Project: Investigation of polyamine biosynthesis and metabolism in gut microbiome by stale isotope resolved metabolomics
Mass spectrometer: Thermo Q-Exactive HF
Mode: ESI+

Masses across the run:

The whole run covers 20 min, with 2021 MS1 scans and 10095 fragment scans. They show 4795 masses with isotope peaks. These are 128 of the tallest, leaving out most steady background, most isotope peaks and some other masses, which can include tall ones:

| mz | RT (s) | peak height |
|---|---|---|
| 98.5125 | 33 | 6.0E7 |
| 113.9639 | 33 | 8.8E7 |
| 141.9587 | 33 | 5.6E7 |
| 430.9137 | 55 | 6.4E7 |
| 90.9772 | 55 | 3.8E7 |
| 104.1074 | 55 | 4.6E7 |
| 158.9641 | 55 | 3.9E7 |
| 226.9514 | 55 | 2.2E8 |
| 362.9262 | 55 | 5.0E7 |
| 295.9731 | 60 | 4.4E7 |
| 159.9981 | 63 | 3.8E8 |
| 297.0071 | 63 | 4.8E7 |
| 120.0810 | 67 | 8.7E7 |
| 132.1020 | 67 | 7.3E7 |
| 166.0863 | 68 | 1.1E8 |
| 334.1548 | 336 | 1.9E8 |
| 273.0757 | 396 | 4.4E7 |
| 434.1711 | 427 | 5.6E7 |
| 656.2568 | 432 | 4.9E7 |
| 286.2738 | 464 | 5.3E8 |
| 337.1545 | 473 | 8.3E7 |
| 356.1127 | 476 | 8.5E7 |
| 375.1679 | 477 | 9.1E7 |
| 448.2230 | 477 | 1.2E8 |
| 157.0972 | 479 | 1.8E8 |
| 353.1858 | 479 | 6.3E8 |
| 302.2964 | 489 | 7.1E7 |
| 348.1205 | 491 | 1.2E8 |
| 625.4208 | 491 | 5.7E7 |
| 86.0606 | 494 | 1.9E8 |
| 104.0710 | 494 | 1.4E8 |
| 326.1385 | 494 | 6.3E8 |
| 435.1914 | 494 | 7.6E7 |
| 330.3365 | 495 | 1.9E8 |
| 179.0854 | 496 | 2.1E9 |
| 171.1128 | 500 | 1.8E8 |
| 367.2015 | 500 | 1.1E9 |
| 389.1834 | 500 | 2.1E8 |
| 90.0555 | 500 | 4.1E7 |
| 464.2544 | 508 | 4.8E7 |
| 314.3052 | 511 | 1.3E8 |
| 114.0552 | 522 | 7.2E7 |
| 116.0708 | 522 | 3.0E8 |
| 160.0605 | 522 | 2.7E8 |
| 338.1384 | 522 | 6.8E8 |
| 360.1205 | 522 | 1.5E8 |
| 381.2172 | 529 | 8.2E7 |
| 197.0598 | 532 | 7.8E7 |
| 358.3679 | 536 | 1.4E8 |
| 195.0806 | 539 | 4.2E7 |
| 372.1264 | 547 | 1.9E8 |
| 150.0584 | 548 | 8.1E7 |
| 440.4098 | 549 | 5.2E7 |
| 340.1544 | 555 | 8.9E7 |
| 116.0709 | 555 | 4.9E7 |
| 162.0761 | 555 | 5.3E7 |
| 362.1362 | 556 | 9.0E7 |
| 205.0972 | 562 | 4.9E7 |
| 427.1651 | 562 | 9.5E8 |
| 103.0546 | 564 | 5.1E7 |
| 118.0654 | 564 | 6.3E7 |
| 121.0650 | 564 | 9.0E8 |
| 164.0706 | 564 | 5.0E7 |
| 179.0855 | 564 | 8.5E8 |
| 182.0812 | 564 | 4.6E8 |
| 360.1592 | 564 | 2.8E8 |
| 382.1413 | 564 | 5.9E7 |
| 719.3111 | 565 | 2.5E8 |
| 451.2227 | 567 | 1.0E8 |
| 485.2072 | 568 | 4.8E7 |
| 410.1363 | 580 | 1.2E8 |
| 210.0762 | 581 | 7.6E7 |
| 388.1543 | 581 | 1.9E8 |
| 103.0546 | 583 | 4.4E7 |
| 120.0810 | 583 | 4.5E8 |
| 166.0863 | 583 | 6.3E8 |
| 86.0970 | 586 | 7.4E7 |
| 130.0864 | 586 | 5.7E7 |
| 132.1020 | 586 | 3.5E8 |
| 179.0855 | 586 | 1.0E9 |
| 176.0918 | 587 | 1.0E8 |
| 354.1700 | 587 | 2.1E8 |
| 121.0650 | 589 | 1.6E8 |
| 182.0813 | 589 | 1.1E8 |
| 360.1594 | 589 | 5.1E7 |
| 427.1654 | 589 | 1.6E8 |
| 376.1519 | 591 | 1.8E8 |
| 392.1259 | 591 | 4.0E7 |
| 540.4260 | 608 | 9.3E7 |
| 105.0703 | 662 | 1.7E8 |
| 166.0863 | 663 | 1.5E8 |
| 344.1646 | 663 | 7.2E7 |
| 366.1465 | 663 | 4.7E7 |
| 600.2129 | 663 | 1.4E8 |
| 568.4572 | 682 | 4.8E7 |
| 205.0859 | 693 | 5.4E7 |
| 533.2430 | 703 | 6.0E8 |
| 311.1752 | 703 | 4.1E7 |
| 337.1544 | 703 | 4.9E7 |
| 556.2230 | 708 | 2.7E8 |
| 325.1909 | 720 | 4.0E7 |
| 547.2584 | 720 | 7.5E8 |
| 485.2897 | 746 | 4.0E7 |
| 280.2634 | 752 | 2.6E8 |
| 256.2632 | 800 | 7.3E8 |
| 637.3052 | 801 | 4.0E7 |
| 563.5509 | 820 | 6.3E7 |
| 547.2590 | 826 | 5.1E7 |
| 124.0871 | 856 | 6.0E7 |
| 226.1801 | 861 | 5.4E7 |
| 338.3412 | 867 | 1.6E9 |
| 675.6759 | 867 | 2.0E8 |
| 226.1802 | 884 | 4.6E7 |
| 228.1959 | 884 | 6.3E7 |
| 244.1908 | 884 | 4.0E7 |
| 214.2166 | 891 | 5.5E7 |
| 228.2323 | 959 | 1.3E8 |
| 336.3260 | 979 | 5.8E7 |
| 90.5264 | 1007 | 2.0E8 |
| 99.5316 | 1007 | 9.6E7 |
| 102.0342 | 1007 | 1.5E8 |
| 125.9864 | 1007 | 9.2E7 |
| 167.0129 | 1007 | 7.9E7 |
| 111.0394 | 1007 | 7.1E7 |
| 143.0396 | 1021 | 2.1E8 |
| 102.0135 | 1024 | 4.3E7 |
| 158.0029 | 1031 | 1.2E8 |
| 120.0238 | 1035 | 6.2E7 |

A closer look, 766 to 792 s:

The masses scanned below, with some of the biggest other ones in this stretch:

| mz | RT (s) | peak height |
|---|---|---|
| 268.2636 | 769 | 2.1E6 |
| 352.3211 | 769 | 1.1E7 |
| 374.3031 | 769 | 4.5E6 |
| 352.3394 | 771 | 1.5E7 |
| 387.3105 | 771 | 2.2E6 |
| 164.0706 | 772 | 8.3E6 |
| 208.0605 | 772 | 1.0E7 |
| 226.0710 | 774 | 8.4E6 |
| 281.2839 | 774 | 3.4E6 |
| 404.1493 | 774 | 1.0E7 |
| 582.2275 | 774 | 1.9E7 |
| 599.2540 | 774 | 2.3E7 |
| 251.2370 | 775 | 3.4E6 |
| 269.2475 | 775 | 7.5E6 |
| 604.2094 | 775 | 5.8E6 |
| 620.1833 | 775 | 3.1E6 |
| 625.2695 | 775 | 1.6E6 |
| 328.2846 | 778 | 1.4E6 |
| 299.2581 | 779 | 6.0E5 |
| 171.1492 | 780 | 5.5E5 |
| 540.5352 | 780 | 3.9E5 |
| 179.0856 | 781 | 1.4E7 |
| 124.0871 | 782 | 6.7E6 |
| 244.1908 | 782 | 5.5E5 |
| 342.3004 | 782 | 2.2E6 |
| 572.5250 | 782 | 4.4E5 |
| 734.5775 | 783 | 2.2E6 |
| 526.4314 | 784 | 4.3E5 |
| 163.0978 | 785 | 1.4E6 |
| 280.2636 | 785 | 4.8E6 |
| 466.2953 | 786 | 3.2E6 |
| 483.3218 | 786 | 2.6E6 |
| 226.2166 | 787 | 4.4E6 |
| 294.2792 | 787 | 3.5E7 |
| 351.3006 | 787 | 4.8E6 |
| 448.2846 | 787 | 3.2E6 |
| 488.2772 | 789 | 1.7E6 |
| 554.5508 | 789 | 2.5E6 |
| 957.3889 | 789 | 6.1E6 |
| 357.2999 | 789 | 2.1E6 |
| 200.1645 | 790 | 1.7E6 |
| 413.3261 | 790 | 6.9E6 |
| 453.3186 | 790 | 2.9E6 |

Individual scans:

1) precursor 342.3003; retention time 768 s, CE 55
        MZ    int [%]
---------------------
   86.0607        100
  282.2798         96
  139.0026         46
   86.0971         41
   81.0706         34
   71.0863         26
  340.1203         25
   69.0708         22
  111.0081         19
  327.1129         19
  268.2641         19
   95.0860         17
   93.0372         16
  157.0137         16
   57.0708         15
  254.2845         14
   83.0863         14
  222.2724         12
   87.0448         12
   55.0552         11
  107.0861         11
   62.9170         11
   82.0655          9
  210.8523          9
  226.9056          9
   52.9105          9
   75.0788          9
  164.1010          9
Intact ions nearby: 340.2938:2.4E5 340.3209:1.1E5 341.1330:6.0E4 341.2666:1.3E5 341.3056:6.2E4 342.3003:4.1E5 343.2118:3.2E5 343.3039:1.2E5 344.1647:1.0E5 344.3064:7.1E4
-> C20H40NO3+; most likely C20H39NO3 as [M+H]+. No structure assigned. Estimated probability 0.84.
Peak assignments: 55.0552 C4H7+; 57.0708 C4H9+; 69.0708 C5H9+; 71.0863 C5H11+; 81.0706 C6H9+; 82.0655 C5H8N+; 83.0863 C6H11+; 86.0607 C4H8NO+; 86.0971 C5H12N+; 87.0448 C4H7O2+; 95.0860 C7H11+; 107.0861 C8H11+; 254.2845 C17H36N+ (loss of C3H4O3); 268.2641 C17H34NO+ (loss of C3H6O2); 282.2798 C18H36NO+ (loss of C2H4O2)

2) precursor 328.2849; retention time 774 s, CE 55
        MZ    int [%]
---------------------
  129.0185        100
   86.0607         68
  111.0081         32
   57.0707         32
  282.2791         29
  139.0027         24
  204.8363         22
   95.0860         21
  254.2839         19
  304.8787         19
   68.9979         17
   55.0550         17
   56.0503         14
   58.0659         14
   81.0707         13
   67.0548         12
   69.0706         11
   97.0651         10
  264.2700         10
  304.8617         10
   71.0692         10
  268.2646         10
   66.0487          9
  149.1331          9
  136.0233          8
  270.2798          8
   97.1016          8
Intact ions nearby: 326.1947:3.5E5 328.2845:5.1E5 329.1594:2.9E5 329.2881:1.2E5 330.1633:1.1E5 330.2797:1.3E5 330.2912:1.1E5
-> C19H38NO3+; most likely C19H37NO3 as [M+H]+. No structure assigned.

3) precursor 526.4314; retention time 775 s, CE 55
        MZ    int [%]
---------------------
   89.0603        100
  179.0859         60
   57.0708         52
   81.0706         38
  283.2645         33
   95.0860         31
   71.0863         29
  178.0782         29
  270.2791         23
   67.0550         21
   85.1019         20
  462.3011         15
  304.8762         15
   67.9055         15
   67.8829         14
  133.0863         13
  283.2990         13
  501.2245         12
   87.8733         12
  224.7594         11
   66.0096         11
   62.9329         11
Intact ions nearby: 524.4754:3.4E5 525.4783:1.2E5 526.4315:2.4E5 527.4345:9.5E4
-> Best ion formula, uncertain: C27H60NO8+. Estimated probability 0.51.
Structure candidates for C27H56O8 [M+NH4]+, most likely first: CCCCCCCCCCCCCOCCOCCOCCOCCOCCOCCOCCO: 34%; not listed: 66%
Peak assignments: 57.0708 C4H9+; 66.0096 C4H2O+•; 67.0550 C5H7+; 71.0863 C5H11+; 81.0706 C6H9+; 85.1019 C6H13+; 95.0860 C7H11+; 283.2645 C18H35O2+

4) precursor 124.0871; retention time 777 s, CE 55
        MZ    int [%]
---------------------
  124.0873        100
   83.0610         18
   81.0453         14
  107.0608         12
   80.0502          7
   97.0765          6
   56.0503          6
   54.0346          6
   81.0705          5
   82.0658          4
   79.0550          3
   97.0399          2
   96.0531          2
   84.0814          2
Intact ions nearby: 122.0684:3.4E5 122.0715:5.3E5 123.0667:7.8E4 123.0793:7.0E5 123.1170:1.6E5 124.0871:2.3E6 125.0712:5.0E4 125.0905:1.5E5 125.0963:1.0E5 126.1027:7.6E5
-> Ion formula C6H10N3+; adduct and structure open. Estimated probability 1.00.
Peak assignments: 54.0346 C3H4N+ (loss of C3H6N2); 56.0503 C3H6N+ (loss of C3H4N2); 80.0502 C5H6N+ (loss of CH4N2); 81.0453 C4H5N2+ (loss of C2H5N); 82.0658 C5H8N+ (loss of CH2N2); 83.0610 C4H7N2+ (loss of C2H3N); 84.0814 C5H10N+ (loss of CN2); 97.0765 C5H9N2+ (loss of HCN); 107.0608 C6H7N2+ (loss of NH3); 124.0873 C6H10N3+ precursor

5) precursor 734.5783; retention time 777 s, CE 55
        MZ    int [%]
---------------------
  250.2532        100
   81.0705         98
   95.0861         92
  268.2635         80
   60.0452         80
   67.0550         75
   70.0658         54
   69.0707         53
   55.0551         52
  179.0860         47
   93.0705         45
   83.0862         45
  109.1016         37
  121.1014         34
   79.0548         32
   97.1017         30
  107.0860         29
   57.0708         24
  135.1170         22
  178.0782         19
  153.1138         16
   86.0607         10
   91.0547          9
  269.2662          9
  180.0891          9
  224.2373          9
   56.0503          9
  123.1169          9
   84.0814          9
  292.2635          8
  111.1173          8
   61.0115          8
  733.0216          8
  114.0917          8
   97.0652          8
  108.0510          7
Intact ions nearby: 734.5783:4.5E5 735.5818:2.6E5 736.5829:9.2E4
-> Low-mass fragments fit 153.1138 C7H13N4+, 135.1170 C10H15+, 121.1014 C9H13+, 114.0917 C6H12NO+, 111.1173 C8H15+, 109.1016 C8H13+, 107.0860 C8H11+, 97.1017 C7H13+, 97.0652 C6H9O+, 95.0861 C7H11+, 93.0705 C7H9+, 91.0547 C7H7+, 86.0607 C4H8NO+, 84.0814 C5H10N+, 83.0862 C6H11+, 81.0705 C6H9+, 79.0548 C6H7+, 70.0658 C4H8N+, 69.0707 C5H9+, 67.0550 C5H7+. Often a marker: 70.0658 (proline immonium); isomers are possible. No confident formula. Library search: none.

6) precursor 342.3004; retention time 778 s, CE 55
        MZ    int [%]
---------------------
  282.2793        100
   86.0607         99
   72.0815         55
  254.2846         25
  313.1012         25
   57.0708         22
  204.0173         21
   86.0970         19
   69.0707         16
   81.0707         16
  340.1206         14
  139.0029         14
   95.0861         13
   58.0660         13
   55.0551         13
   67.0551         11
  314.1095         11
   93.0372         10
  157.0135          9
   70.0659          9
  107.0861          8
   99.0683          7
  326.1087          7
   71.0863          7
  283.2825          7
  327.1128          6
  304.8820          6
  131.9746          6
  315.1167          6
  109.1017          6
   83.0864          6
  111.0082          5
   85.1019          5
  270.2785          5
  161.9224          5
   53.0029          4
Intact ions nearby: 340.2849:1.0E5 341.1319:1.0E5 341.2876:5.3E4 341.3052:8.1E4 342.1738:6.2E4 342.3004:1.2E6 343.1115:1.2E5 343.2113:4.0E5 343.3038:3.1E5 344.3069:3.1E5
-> C20H40NO3+; most likely C20H39NO3 as [M+H]+. No structure assigned. Estimated probability 0.81. Likely class: Carboxylic acids and derivatives.
Peak assignments: 53.0029 C3HO+; 55.0551 C4H7+; 57.0708 C4H9+; 58.0660 C3H8N+; 67.0551 C5H7+; 69.0707 C5H9+; 70.0659 C4H8N+; 71.0863 C5H11+; 72.0815 C4H10N+; 81.0707 C6H9+; 83.0864 C6H11+; 85.1019 C6H13+; 86.0607 C4H8NO+; 86.0970 C5H12N+; 95.0861 C7H11+; 107.0861 C8H11+; 109.1017 C8H13+; 254.2846 C17H36N+ (loss of C3H4O3)

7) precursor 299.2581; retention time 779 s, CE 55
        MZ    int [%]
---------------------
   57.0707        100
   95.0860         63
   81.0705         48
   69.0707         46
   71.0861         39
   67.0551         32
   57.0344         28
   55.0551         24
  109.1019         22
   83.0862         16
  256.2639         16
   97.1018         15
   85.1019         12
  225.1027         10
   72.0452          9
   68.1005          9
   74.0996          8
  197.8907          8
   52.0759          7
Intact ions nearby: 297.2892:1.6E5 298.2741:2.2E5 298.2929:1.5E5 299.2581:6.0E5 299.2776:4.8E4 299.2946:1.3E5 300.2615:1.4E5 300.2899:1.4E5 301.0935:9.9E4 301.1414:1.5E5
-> Ion formula C18H35O3+; adduct and structure open. Estimated probability 1.00. Likely class: Glycerolipids. May be an in-source fragment.
Peak assignments: 55.0551 C4H7+; 57.0344 C3H5O+; 57.0707 C4H9+; 67.0551 C5H7+; 69.0707 C5H9+; 71.0861 C5H11+; 81.0705 C6H9+; 83.0862 C6H11+; 85.1019 C6H13+; 95.0860 C7H11+; 97.1018 C7H13+; 109.1019 C8H13+

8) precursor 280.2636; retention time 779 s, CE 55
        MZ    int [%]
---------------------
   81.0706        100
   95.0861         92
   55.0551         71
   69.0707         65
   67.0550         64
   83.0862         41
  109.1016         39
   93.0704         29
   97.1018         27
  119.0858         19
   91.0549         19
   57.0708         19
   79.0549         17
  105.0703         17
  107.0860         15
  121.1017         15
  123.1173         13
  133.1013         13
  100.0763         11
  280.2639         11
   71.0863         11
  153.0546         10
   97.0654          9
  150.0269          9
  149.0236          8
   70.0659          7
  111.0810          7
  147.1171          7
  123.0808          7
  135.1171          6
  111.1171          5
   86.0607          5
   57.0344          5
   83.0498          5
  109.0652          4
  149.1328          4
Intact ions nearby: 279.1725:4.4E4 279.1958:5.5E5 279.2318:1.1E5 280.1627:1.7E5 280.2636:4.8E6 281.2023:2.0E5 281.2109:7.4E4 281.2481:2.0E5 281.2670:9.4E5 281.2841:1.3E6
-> A weak lead: FA 18:2 amide, C18H33NO, [M+H]+. Estimated probability 0.65.
Peak assignments: 55.0551 C4H7+; 57.0344 C3H5O+; 57.0708 C4H9+; 67.0550 C5H7+; 69.0707 C5H9+; 70.0659 C4H8N+; 71.0863 C5H11+; 79.0549 C6H7+; 81.0706 C6H9+; 83.0498 C5H7O+; 83.0862 C6H11+; 86.0607 C4H8NO+; 91.0549 C7H7+; 93.0704 C7H9+; 95.0861 C7H11+; 97.0654 C6H9O+; 97.1018 C7H13+; 100.0763 C5H10NO+; 105.0703 C8H9+; 107.0860 C8H11+; 109.0652 C7H9O+; 109.1016 C8H13+; 111.0810 C7H11O+; 111.1171 C8H15+; 119.0858 C9H11+; 121.1017 C9H13+; 123.0808 C8H11O+; 123.1173 C9H15+; 133.1013 C10H13+; 135.1171 C10H15+; 147.1171 C11H15+; 149.1328 C11H17+; 280.2639 C18H34NO+ precursor

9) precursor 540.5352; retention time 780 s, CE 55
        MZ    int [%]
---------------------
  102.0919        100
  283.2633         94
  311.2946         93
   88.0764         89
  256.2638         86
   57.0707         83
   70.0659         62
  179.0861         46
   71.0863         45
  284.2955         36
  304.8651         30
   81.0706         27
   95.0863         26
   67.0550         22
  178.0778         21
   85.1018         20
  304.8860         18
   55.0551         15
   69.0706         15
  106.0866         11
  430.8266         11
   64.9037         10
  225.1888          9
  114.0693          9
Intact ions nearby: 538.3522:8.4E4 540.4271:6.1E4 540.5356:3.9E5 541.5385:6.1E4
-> Ion formula C34H70NO3+; adduct and structure open. Estimated probability 0.99.
Peak assignments: 55.0551 C4H7+; 57.0707 C4H9+; 67.0550 C5H7+; 69.0706 C5H9+; 71.0863 C5H11+; 81.0706 C6H9+; 85.1018 C6H13+; 95.0863 C7H11+; 256.2638 C16H34NO+; 284.2955 C18H38NO+

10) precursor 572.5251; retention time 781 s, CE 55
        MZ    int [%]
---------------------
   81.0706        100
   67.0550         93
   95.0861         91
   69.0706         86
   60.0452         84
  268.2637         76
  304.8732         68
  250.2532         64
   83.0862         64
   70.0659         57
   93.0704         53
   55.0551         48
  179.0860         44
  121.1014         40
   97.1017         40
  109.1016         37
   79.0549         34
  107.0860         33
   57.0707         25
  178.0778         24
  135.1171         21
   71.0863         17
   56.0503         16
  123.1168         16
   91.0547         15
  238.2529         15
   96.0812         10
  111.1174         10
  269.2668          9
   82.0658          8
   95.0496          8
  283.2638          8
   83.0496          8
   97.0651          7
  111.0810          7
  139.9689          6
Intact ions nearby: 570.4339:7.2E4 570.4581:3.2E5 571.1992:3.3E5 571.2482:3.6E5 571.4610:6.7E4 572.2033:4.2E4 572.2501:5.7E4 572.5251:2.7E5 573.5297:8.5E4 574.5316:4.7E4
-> Probably Cer 34:0;O4, C34H69NO5, as [M+H]+. Estimated probability 0.70.
Peak assignments: 55.0551 C4H7+; 56.0503 C3H6N+; 57.0707 C4H9+; 60.0452 C2H6NO+; 67.0550 C5H7+; 69.0706 C5H9+; 70.0659 C4H8N+; 71.0863 C5H11+; 79.0549 C6H7+; 81.0706 C6H9+; 82.0658 C5H8N+; 83.0496 C5H7O+; 83.0862 C6H11+; 91.0547 C7H7+; 93.0704 C7H9+; 95.0496 C6H7O+; 95.0861 C7H11+; 96.0812 C6H10N+; 97.0651 C6H9O+; 97.1017 C7H13+; 107.0860 C8H11+; 109.1016 C8H13+; 111.0810 C7H11O+; 111.1174 C8H15+; 121.1014 C9H13+; 123.1168 C9H15+; 135.1171 C10H15+; 250.2532 C17H32N+; 283.2638 C18H35O2+

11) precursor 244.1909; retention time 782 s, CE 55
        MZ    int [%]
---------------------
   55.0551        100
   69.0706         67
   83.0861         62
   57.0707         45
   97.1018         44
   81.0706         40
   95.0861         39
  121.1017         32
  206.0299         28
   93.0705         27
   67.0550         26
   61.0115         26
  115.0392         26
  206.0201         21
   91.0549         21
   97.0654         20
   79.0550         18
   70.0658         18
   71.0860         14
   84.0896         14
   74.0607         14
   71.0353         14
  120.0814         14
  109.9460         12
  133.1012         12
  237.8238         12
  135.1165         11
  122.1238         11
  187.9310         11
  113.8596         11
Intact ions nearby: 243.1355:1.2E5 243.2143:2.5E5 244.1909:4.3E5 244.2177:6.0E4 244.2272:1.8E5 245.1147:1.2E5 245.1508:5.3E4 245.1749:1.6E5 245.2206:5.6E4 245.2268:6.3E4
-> C13H26NO3+; most likely C13H25NO3 as [M+H]+. No structure assigned. Estimated probability 0.87.
Peak assignments: 55.0551 C4H7+; 57.0707 C4H9+; 67.0550 C5H7+; 69.0706 C5H9+; 70.0658 C4H8N+; 71.0860 C5H11+; 74.0607 C3H8NO+; 79.0550 C6H7+; 81.0706 C6H9+; 83.0861 C6H11+; 91.0549 C7H7+; 93.0705 C7H9+; 95.0861 C7H11+; 97.0654 C6H9O+; 97.1018 C7H13+; 115.0392 C5H7O3+; 120.0814 C8H10N+; 121.1017 C9H13+; 133.1012 C10H13+; 135.1165 C10H15+

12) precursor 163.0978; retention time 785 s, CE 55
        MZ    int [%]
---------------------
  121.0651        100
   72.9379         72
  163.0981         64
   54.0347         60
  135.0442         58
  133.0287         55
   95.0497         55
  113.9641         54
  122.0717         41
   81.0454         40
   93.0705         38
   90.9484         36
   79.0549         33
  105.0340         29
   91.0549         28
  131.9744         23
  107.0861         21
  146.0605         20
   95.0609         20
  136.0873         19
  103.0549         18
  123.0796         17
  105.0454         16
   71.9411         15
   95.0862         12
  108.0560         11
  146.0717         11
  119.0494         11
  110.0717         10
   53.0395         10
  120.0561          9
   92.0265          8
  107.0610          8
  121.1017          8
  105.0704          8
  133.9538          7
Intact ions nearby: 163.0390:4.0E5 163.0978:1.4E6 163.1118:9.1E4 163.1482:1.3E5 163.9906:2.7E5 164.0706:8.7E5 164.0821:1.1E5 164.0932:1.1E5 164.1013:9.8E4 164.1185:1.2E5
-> Ion formula C8H11N4+; adduct and structure open.

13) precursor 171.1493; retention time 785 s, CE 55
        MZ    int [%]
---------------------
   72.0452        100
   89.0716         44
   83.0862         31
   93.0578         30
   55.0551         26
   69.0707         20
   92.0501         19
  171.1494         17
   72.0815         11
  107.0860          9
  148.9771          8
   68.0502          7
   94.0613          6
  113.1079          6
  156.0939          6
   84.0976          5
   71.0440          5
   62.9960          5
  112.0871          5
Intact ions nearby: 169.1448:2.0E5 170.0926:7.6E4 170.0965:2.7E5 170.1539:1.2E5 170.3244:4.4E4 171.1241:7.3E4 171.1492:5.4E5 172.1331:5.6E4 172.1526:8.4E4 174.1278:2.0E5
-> C9H19N2O+; most likely C9H18N2O as [M+H]+. No structure assigned. Estimated probability 0.87.
Structure candidates for C9H18N2O [M+H]+, most likely first: 3-Cyclohexyl-1,1-dimethylurea, CN(C)C(=O)NC1CCCCC1: 17%; not listed: 83%
Peak assignments: 55.0551 C4H7+; 68.0502 C4H6N+; 69.0707 C5H9+; 72.0452 C3H6NO+ (loss of C6H13N); 72.0815 C4H10N+ (loss of C5H9NO); 83.0862 C6H11+ (loss of C3H8N2O); 89.0716 C3H9N2O+ (loss of C6H10); 92.0501 C6H6N+; 93.0578 C6H7N+•; 107.0860 C8H11+; 113.1079 C6H13N2+ (loss of C3H6O); 171.1494 C9H19N2O+ precursor

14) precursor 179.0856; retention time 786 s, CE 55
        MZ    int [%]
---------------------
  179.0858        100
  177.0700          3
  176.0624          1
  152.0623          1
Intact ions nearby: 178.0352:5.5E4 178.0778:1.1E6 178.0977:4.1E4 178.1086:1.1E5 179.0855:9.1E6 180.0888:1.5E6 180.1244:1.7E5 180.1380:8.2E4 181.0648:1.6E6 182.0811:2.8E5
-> Ion formula C14H11+; adduct and structure open.

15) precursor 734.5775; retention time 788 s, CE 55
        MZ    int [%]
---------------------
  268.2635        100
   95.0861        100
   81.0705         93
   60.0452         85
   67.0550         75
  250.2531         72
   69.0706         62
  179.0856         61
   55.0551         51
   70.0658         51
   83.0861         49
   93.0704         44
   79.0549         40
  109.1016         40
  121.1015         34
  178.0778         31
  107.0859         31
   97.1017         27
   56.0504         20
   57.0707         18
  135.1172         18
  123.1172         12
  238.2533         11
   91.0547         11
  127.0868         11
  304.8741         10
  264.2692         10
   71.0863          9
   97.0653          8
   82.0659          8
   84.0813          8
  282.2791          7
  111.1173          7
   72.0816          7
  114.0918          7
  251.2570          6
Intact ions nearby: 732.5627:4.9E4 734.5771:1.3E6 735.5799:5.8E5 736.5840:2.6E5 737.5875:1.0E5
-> Low-mass fragments fit 135.1172 C10H15+, 127.0868 C6H11N2O+, 123.1172 C9H15+, 121.1015 C9H13+, 114.0918 C6H12NO+, 111.1173 C8H15+, 109.1016 C8H13+, 107.0859 C8H11+, 97.1017 C7H13+, 97.0653 C6H9O+, 95.0861 C7H11+, 93.0704 C7H9+, 91.0547 C7H7+, 84.0813 C5H10N+, 83.0861 C6H11+, 82.0659 C5H8N+, 81.0705 C6H9+, 79.0549 C6H7+, 72.0816 C4H10N+, 71.0863 C5H11+, 70.0658 C4H8N+, 69.0706 C5H9+, 67.0550 C5H7+. Often a marker: 70.0658 (proline immonium); isomers are possible. No confident formula. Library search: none.

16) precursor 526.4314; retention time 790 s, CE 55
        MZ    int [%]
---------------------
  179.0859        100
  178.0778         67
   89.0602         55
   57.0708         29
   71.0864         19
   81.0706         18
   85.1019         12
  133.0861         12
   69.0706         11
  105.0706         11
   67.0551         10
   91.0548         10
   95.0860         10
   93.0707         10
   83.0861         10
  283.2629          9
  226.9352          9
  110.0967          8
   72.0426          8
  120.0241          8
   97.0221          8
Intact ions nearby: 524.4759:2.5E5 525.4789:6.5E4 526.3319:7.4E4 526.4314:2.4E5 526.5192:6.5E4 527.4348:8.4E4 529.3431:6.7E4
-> Low-mass fragments fit 133.0861 C6H13O3+, 110.0967 C7H12N+, 105.0706 C8H9+, 95.0860 C7H11+, 93.0707 C7H9+, 91.0548 C7H7+, 89.0602 C4H9O2+, 85.1019 C6H13+, 83.0861 C6H11+, 81.0706 C6H9+, 69.0706 C5H9+. Often a marker: 89.0602 (polyethylene glycol unit); isomers are possible. No confident formula. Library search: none.

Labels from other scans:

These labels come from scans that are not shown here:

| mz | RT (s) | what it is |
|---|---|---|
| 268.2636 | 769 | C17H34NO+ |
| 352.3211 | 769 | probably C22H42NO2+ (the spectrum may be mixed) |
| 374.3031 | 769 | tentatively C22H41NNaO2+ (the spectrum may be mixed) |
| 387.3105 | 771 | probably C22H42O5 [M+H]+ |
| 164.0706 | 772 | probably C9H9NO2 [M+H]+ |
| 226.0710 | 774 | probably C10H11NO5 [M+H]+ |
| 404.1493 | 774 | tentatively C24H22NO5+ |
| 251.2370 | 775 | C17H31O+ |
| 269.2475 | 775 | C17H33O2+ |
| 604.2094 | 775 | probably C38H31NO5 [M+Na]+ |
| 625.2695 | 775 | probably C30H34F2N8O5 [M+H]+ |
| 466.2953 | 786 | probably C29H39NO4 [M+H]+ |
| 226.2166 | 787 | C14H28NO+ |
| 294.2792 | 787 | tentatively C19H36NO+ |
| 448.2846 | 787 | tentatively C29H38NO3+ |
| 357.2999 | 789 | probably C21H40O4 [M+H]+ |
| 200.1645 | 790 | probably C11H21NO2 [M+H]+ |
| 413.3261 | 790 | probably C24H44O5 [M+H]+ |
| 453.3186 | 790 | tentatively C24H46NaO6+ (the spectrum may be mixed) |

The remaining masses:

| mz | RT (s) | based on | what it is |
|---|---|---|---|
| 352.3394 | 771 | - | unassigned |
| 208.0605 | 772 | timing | probably [M+H-H2O]+ of the molecule that gives 226.0710 (C10H11NO5) |
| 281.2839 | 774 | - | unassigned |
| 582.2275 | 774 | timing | probably [M+H]+ of the molecule that gives 604.2094 (C38H31NO5) |
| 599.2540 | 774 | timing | probably [M+NH4]+ of the molecule that gives 604.2094 (C38H31NO5) |
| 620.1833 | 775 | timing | probably [M+K]+ of the molecule that gives 604.2094 (C38H31NO5) |
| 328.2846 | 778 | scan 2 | probably C19H37NO3 [M+H]+ |
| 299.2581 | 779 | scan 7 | C18H35O3+ |
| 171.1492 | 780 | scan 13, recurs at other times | probably C9H18N2O [M+H]+ (perhaps background, or a peak's tail) |
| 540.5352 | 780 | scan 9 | C34H70NO3+ |
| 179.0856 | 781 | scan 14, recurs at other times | probably C14H11+ (perhaps background, or a peak's tail) |
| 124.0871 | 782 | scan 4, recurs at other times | C6H10N3+ (perhaps background, or a peak's tail) |
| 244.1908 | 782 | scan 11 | probably C13H25NO3 [M+H]+ |
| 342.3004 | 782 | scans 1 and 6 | probably C20H39NO3 [M+H]+ |
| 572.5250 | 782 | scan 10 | likely Cer 34:0;O4, C34H69NO5 [M+H]+ |
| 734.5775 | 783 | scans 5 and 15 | unassigned |
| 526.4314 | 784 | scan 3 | tentatively C27H60NO8+ |
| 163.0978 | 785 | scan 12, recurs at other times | probably C8H11N4+ (perhaps background, or a peak's tail) |
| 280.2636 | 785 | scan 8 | tentatively FA 18:2 amide, C18H33NO [M+H]+ |
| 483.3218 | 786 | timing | probably [M+NH4]+ of the molecule that gives 466.2953 (C29H39NO4) |
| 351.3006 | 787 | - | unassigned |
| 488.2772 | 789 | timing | probably [M+Na]+ of the molecule that gives 466.2953 (C29H39NO4) |
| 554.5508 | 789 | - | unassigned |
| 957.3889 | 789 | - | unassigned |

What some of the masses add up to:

- At 774 s, 2 masses probably come from one molecule, C10H11NO5: 226.0710 [M+H]+ and 208.0605 [M+H-H2O]+.
- At 775 s, 4 masses probably come from one molecule, C38H31NO5: 604.2094 [M+Na]+, 582.2275 [M+H]+, 599.2540 [M+NH4]+ and 620.1833 [M+K]+.
- At 786 s, 3 masses probably come from one molecule, C29H39NO4: 466.2953 [M+H]+, 488.2772 [M+Na]+ and 483.3218 [M+NH4]+.